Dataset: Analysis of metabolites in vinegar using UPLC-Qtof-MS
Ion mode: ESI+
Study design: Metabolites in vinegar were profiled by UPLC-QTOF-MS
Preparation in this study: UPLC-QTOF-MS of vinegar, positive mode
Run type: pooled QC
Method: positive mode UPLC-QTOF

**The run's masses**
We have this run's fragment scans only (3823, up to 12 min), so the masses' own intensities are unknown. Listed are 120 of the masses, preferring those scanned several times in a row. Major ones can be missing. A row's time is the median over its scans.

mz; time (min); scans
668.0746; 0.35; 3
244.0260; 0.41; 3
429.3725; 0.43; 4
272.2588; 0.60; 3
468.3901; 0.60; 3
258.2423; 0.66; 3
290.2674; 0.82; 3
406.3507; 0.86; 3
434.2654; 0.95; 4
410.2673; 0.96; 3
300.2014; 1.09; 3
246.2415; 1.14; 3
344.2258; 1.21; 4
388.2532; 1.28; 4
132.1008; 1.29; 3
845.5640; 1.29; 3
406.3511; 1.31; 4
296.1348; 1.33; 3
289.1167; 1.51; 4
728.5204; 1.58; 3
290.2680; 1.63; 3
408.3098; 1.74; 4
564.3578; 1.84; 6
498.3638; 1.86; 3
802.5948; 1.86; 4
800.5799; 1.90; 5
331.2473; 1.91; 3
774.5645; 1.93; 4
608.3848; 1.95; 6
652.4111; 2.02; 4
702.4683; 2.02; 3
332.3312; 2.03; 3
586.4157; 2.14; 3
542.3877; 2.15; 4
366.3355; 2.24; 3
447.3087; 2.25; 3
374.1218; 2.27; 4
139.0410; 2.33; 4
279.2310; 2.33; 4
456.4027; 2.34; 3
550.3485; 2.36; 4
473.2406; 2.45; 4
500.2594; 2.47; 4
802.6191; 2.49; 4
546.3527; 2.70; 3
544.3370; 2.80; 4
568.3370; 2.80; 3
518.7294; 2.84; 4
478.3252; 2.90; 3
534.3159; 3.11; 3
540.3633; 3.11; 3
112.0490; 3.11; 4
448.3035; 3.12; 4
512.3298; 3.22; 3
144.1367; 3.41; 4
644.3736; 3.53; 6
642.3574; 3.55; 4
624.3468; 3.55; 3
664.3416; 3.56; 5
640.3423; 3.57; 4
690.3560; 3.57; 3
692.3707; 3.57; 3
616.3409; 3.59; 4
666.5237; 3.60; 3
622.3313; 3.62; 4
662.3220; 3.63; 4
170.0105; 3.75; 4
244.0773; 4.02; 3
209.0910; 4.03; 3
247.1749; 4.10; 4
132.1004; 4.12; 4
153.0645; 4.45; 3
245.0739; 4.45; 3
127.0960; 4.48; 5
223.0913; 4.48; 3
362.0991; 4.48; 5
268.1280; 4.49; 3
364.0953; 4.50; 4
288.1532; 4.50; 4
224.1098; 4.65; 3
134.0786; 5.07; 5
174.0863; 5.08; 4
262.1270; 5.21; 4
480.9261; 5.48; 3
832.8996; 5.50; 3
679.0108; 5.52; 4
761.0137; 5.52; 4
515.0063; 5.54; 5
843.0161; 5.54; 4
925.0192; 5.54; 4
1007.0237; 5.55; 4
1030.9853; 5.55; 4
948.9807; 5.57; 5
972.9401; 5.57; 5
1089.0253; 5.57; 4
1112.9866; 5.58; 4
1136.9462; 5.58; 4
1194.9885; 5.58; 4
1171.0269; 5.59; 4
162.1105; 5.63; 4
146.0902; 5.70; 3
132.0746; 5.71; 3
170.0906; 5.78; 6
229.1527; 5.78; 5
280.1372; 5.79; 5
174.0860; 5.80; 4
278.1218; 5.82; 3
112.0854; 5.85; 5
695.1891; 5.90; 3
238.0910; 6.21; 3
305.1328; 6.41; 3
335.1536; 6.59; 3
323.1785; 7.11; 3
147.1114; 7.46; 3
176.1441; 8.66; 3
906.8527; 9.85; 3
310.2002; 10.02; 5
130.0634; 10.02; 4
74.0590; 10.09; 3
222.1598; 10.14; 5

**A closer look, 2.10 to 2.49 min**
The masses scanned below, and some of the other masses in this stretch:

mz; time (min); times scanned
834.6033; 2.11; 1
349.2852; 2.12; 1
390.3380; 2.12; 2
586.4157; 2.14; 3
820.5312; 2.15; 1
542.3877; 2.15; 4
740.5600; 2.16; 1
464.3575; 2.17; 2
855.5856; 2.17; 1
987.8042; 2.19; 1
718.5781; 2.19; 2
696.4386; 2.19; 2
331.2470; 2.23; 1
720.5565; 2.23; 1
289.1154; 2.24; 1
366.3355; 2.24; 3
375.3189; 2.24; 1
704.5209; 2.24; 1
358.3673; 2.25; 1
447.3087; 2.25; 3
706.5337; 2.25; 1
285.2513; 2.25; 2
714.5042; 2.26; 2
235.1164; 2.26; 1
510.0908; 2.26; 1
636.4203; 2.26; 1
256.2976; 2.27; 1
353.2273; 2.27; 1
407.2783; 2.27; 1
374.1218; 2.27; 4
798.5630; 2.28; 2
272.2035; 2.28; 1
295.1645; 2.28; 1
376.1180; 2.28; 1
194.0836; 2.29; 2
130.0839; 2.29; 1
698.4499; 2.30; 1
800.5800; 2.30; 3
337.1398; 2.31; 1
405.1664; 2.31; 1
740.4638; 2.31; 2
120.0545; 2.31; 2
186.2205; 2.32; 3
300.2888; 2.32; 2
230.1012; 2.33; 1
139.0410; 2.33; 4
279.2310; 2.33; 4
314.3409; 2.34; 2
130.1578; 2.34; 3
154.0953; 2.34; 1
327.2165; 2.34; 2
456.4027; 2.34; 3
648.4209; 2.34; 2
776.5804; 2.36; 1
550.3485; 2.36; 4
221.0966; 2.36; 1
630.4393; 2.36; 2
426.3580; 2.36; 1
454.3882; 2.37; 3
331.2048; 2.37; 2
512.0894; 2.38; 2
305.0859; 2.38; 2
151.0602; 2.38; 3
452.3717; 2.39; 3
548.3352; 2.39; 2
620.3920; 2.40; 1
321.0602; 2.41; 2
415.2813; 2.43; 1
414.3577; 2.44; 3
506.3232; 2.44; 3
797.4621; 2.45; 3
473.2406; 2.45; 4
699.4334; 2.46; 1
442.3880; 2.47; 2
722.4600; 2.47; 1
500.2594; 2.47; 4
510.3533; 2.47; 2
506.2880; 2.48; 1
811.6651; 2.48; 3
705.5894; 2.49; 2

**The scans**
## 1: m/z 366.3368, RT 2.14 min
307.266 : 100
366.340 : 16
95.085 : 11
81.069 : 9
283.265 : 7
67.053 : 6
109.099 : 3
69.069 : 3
The ion is C23H44NO2+.

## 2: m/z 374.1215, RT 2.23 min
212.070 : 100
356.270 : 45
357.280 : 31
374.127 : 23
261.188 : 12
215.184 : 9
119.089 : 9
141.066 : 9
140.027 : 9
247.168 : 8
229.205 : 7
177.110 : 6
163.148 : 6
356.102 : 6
Neutral losses: C6H10O5 to 212.070. Fragments with one fitting formula: 163.148 C12H19+.

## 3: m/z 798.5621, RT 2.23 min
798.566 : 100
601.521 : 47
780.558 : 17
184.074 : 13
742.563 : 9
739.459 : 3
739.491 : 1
A weak lead: PC 36:4;O, C44H80NO9P, [M+H]+. Confidence 0.51.
Peaks: 798.566: C44H81NO9P+ precursor | 742.563: C42H81NO7P+ (loss of C2O2)

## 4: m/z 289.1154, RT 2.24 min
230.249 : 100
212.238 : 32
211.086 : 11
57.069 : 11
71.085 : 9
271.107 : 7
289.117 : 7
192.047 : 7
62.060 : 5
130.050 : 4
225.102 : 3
Fragments with one fitting formula: 71.085 C5H11+, 62.060 C2H8NO+, 57.069 C4H9+.

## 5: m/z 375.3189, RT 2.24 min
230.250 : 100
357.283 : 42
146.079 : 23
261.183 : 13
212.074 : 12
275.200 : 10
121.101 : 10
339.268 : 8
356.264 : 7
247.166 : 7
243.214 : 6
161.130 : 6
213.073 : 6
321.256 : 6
Fragments with one fitting formula: 146.079 C6H12NO3+, 121.101 C9H13+.

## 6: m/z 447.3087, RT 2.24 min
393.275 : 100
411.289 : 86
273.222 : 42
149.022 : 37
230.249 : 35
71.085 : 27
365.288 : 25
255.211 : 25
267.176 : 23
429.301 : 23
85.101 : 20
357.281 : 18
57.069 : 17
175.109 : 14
The ion is C27H43O5+. Confidence 0.97.
Peaks: 429.301: C27H41O4+ (loss of H2O) | 411.289: C27H39O3+ (loss of 2 H2O) | 393.275: C27H37O2+ (loss of 3 H2O) | 273.222: C19H29O+ | 255.211: C19H27+ | 149.022: C8H5O3+ | 85.101: C6H13+ | 71.085: C5H11+ | 57.069: C4H9+
Candidates for C27H42O5 [M+H]+, with the chance of each: 10% hyousterone A, CC(CCCC(C)(C)O)C1CCC2(O)C3=CC(=O)C4=CC(O)C(O)CC4(C)C3CCC12C | 90% something else

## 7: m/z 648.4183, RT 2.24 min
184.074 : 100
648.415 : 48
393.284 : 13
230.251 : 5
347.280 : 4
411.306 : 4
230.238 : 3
Ion formula probably C33H63NO9P+. Confidence 0.59.

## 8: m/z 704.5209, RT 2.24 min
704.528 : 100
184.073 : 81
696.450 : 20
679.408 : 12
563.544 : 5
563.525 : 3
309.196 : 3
Fragments are those of a phosphatidylcholine. Mass fits PC 30:1, C38H74NO8P, as [M+H]+.

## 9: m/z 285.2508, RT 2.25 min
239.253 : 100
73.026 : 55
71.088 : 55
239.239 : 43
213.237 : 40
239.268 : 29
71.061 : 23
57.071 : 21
Fragments with one fitting formula: 71.061 C3H7N2+, 57.071 C4H9+.

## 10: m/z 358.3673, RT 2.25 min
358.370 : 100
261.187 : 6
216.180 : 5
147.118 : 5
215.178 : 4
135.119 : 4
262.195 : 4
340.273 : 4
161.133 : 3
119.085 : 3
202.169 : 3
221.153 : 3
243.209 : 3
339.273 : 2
No annotation.

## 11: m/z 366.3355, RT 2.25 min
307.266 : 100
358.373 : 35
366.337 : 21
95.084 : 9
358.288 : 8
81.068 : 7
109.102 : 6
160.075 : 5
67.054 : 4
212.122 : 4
The ion is C23H44NO2+. This scan alone may not settle the call.

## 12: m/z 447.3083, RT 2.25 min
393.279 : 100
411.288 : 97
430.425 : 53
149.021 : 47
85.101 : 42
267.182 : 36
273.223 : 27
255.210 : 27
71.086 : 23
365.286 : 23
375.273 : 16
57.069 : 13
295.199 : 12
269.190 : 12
The ion is C27H43O5+. Confidence 0.95.
Peaks: 411.288: C27H39O3+ (loss of 2 H2O) | 393.279: C27H37O2+ (loss of 3 H2O) | 273.223: C19H29O+ | 269.190: C19H25O+ | 255.210: C19H27+ | 149.021: C8H5O3+ | 85.101: C6H13+ | 71.086: C5H11+ | 57.069: C4H9+

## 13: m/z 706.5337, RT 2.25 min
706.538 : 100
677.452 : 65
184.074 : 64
phosphatidylcholine; PC 30:0; C38H76NO8P; [M+H]+.

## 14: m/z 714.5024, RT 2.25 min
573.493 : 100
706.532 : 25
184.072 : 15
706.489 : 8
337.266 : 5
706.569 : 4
Ion formula probably C39H73NO8P+. This scan alone may not settle the call.

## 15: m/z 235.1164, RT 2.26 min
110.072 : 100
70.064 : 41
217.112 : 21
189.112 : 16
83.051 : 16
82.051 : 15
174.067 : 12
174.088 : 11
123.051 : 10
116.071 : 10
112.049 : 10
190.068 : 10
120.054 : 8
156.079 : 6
Likely Cyclo(his-pro), O=C1C(Cc2cnc[nH]2)N=C(O)C2CCCN12 (C11H14N4O2, [M+H]+). Confidence 0.89.
Peaks: 189.112: C10H13N4+ (loss of CH2O2) | 120.054: C6H6N3+ | 116.071: C5H10NO2+ | 112.049: C4H6N3O+ | 70.064: C4H8N+ pyrrolinium (proline/pyrrolidine immonium)
Candidates, with the chance of each: 89% Cyclo(his-pro), O=C1C(Cc2cnc[nH]2)N=C(O)C2CCCN12 as [M+H]+ | 3% Pro-His, O=C(O)C(Cc1cnc[nH]1)NC(=O)C1CCCN1 as [M+H-H2O]+ | 8% something else

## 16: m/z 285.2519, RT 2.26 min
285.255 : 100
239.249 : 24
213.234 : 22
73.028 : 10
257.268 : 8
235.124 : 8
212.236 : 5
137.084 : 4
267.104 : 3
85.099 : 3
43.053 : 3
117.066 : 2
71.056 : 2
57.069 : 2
Neutral losses: CH2O2 to 239.249. Fragments with one fitting formula: 85.099 C6H13+, 73.028 C3H5O2+, 57.069 C4H9+, 43.053 C3H7+.

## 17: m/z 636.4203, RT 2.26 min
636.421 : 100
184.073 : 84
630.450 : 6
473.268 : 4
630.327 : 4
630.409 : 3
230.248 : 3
Ion formula probably C32H63NO9P+. Confidence 0.52.
Candidates for C32H63NO9P [M]+, with the chance of each: 14% CCCCCCCCCCCCCCCC(=O)OCCC(COP(=O)(O)OCC[N+](C)(C)C)OC(=O)CCCCCC=O | 86% something else

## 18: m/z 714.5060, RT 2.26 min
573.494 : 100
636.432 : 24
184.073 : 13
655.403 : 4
Ion formula probably C39H73NO8P+. Confidence 0.80.
Peaks: 636.432: C36H63NO6P+ | 573.494: C34H70O4P+

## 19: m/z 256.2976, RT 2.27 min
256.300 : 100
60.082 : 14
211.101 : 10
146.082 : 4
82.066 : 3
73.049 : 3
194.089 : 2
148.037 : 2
Ion formula probably C17H38N+.

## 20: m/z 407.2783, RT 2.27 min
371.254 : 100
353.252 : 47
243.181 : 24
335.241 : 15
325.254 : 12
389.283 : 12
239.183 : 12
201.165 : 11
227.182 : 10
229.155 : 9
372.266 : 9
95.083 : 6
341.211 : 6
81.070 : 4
C24H39O5+; most likely C24H38O5 as [M+H]+. No structure assigned. Confidence 0.80.
Peaks: 371.254: C24H35O3+ (loss of 2 H2O) | 341.211: C22H29O3+ | 325.254: C23H33O+ | 229.155: C16H21O+ | 201.165: C15H21+ | 81.070: C6H9+
Candidates for C24H38O5 [M+H]+, with the chance of each: 5% 3alpha,9alpha-Dihydroxy-11-oxo-5beta-cholan-24-oic Acid, CC(CCC(=O)O)C1CCC2C3CCC4CC(O)CCC4(C)C3(O)C(=O)CC12C | 4% 3-alpha-7-beta-12-keto, CC(CCC(=O)O)C1CCC2C3C(O)CC4CC(O)CCC4(C)C3CC(=O)C12C | 3% 3beta,7alpha,12alpha-Trihydroxychol-5-en-24-oic Acid, CC(CCC(=O)O)C1CCC2C3C(O)C=C4CC(O)CCC4(C)C3CC(O)C12C | 88% something else

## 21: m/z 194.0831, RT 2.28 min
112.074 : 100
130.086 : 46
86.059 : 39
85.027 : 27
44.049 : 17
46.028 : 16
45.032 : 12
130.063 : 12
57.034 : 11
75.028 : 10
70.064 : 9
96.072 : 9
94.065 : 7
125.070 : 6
C7H16NO3S+; most likely C7H15NO3S as [M+H]+. No structure assigned. Confidence 0.75.
Peaks: 130.086: C6H12NO2+ (loss of CH4OS) | 112.074: C6H10NO+ | 94.065: C6H8N+ | 86.059: C4H8NO+ | 85.027: C4H5O2+ | 70.064: C4H8N+ | 57.034: C3H5O+ | 46.028: CH4NO+ | 45.032: C2H5O+ | 44.049: C2H6N+

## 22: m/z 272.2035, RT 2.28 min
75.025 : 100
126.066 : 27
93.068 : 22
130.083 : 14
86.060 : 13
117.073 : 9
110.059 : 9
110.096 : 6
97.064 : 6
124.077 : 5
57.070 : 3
Fragments with one fitting formula: 86.060 C4H8NO+. Candidate ion formulas, none certain: C15H30NOS+, score 0.35.

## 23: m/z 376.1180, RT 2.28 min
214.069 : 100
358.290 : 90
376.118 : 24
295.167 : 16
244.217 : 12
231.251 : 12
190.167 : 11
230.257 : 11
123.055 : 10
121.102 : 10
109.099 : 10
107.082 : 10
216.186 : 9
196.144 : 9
Neutral losses: C6H10O5 to 214.069. Fragments with one fitting formula: 121.102 C9H13+.

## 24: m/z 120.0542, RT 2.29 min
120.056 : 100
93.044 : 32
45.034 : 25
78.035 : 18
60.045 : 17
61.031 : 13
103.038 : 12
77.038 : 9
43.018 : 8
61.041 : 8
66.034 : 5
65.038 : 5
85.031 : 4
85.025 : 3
Neutral losses: HCN to 93.044. Fragments with one fitting formula: 66.034 C4H4N+, 60.045 C2H6NO+, 45.034 C2H5O+, 43.018 C2H3O+.

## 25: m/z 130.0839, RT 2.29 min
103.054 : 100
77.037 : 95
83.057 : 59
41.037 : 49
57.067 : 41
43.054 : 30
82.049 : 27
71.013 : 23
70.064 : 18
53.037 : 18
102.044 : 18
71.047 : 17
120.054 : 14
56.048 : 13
Ion formula probably C6H12NO2+. Possibly formed in the source. Confidence 0.73.
Peaks: 77.037: C6H5+ (loss of 2 H2O + NH3) | 71.047: C4H7O+ (loss of C2H5NO) | 71.013: C3H3O2+ (loss of C3H9N) | 70.064: C4H8N+ (loss of C2H4O2) | 56.048: C3H6N+ (loss of C3H6O2) | 53.037: C4H5+ (loss of C2H7NO2) | 43.054: C3H7+ (loss of C3H5NO2) | 41.037: C3H5+ (loss of C3H7NO2)

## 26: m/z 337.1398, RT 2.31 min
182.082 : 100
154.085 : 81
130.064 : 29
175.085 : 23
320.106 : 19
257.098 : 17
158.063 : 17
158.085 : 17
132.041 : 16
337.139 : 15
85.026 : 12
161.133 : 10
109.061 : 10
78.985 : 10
Candidate ion formulas, none certain: C13H25N2O6S+, score 0.12.

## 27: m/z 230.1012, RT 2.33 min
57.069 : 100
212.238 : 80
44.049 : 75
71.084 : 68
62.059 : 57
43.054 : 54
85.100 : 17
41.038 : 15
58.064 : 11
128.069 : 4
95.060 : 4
Fragments with one fitting formula: 85.100 C6H13+, 71.084 C5H11+, 62.059 C2H8NO+, 58.064 C3H8N+, 57.069 C4H9+, 44.049 C2H6N+, 43.054 C3H7+, 41.038 C3H5+.

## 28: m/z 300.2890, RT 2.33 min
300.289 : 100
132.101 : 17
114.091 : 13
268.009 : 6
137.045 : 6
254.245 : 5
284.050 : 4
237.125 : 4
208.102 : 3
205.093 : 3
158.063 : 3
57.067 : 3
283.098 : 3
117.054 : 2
Ion formula probably C18H38NO2+.

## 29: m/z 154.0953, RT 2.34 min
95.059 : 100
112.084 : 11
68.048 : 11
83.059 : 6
Tentatively N-Acetylhistamine, CC(=O)NCCc1c[nH]cn1 or a related isomer (C7H11N3O, [M+H]+). Confidence 0.62.
Peaks: 95.059: C5H7N2+ (loss of C2H5NO) | 83.059: C4H7N2+ (loss of C3H5NO) | 68.048: C4H6N+ (loss of C3H6N2O)
Candidates for C7H11N3O [M+H]+, with the chance of each: 29% N-Acetylhistamine, CC(=O)NCCc1c[nH]cn1 | 71% something else

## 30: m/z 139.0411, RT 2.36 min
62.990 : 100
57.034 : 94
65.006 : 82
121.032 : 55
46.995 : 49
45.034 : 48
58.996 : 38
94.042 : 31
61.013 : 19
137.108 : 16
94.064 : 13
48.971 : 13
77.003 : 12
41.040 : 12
C4H11O3S+; most likely C4H10O3S as [M+H]+. No structure assigned. Confidence 0.95.
Peaks: 121.032: C4H9O2S+ (loss of H2O) | 65.006: CH5OS+ (loss of C3H6O2) | 62.990: CH3OS+ (loss of C3H8O2) | 58.996: C2H3S+ | 57.034: C3H5O+ | 46.995: CH3S+ (loss of C3H8O3) | 45.034: C2H5O+ (loss of C2H6O2S) | 41.040: C3H5+
Candidates for C4H10O3S [M+H]+, with the chance of each: 8% 3-methylsulfinylpropane-1,2-diol, CS(=O)CC(O)CO (in silico) | 5% CC(O)C(O)[S+](C)[O-] (in silico) | 87% something else

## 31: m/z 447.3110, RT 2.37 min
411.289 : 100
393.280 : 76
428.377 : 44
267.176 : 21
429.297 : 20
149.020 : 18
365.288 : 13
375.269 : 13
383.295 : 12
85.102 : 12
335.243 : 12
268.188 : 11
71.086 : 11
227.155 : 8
The ion is C27H43O5+. This scan alone may not settle the call. Confidence 0.93.
Peaks: 429.297: C27H41O4+ (loss of H2O) | 411.289: C27H39O3+ (loss of 2 H2O) | 393.280: C27H37O2+ (loss of 3 H2O) | 383.295: C26H39O2+ (loss of CH2O2 + H2O) | 375.269: C27H35O+ | 85.102: C6H13+ | 71.086: C5H11+

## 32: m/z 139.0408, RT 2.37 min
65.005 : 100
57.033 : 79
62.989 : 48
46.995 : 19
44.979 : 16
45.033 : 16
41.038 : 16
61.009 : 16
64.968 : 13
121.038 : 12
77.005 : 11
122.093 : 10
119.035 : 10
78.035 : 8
C4H11O3S+; most likely C4H10O3S as [M+H]+. No structure assigned. Confidence 0.94.
Peaks: 77.005: C2H5OS+ (loss of C2H6O2) | 65.005: CH5OS+ (loss of C3H6O2) | 64.968: HO2S+ (loss of C4H10O) | 62.989: CH3OS+ (loss of C3H8O2) | 61.009: C2H5S+ (loss of C2H6O3) | 57.033: C3H5O+ | 46.995: CH3S+ (loss of C3H8O3) | 45.033: C2H5O+ (loss of C2H6O2S) | 44.979: CHS+ | 41.038: C3H5+
Candidates for C4H10O3S [M+H]+, with the chance of each: 8% 3-methylsulfinylpropane-1,2-diol, CS(=O)CC(O)CO (in silico) | 5% CC(O)C(O)[S+](C)[O-] (in silico) | 87% something else

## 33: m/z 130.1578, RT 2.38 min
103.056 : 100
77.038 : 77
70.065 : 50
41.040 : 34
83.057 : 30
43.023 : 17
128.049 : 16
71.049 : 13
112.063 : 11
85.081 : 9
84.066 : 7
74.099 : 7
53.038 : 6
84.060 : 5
Ion formula probably C8H20N+. Some main peaks are unassigned, so the spectrum may be mixed.

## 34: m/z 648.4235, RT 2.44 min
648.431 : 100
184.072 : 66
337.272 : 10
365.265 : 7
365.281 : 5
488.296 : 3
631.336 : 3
Candidate ion formulas, none certain: C40H58NO6+, score 0.11; C33H63NO9P+, score 0.09.

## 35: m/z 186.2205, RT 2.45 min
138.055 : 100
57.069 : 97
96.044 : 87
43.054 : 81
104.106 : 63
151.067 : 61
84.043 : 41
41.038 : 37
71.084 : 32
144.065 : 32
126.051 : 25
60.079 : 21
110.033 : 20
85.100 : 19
Ion formula probably C12H28N+. Some main peaks are unassigned, so the spectrum may be mixed.

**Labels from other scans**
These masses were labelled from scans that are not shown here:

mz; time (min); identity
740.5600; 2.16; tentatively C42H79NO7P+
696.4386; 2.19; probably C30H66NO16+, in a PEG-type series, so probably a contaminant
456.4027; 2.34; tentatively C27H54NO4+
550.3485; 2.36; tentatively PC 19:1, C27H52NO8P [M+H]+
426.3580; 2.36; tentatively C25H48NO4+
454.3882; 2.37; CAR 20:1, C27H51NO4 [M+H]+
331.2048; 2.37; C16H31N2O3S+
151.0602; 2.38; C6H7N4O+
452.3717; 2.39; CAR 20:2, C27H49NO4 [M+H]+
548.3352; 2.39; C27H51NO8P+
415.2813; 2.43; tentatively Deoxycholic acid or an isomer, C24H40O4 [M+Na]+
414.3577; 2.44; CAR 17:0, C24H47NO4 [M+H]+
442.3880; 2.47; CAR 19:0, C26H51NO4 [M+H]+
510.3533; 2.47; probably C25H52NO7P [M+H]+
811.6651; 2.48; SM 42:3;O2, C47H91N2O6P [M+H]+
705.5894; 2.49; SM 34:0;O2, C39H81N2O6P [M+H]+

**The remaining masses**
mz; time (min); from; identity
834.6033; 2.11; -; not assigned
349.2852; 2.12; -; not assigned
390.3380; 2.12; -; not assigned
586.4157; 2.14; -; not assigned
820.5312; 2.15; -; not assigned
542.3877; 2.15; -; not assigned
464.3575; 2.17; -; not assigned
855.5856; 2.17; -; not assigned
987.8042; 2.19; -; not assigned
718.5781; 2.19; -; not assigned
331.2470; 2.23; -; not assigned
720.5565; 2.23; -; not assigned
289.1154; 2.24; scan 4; not assigned
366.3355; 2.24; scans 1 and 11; probably C23H44NO2+
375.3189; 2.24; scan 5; not assigned
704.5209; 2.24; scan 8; PC 30:1, C38H74NO8P [M+H]+
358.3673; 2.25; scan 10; not assigned
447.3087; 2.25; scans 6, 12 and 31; C27H43O5+
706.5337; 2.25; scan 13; PC 30:0, C38H76NO8P [M+H]+
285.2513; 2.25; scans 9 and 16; not assigned
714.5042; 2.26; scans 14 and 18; tentatively C39H73NO8P+
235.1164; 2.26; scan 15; likely Cyclo(his-pro), C11H14N4O2 [M+H]+
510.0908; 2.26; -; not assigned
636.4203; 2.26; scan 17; tentatively C32H63NO9P+
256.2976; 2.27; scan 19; tentatively C17H38N+
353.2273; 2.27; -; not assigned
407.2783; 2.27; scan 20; probably C24H38O5 [M+H]+
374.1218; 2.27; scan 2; not assigned
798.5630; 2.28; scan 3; tentatively PC 36:4;O, C44H80NO9P [M+H]+
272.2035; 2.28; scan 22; not assigned
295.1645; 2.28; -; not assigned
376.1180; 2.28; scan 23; not assigned
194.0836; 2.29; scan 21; probably C7H15NO3S [M+H]+
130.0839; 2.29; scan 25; tentatively C6H12NO2+
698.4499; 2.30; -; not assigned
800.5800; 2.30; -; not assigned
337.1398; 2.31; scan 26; not assigned
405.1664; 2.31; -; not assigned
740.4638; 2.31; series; probably an ethoxylated polymer, one of a series with steps of C2H4O
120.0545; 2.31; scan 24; not assigned
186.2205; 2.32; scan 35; tentatively C12H28N+ (the spectrum may be mixed)
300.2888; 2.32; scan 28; tentatively C18H38NO2+
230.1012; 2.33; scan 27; not assigned
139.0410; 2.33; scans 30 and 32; probably C4H10O3S [M+H]+
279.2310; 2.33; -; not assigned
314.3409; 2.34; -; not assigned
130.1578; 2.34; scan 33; tentatively C8H20N+ (the spectrum may be mixed)
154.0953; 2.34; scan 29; tentatively N-Acetylhistamine or an isomer, C7H11N3O [M+H]+
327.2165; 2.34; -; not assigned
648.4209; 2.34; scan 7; tentatively C33H63NO9P+
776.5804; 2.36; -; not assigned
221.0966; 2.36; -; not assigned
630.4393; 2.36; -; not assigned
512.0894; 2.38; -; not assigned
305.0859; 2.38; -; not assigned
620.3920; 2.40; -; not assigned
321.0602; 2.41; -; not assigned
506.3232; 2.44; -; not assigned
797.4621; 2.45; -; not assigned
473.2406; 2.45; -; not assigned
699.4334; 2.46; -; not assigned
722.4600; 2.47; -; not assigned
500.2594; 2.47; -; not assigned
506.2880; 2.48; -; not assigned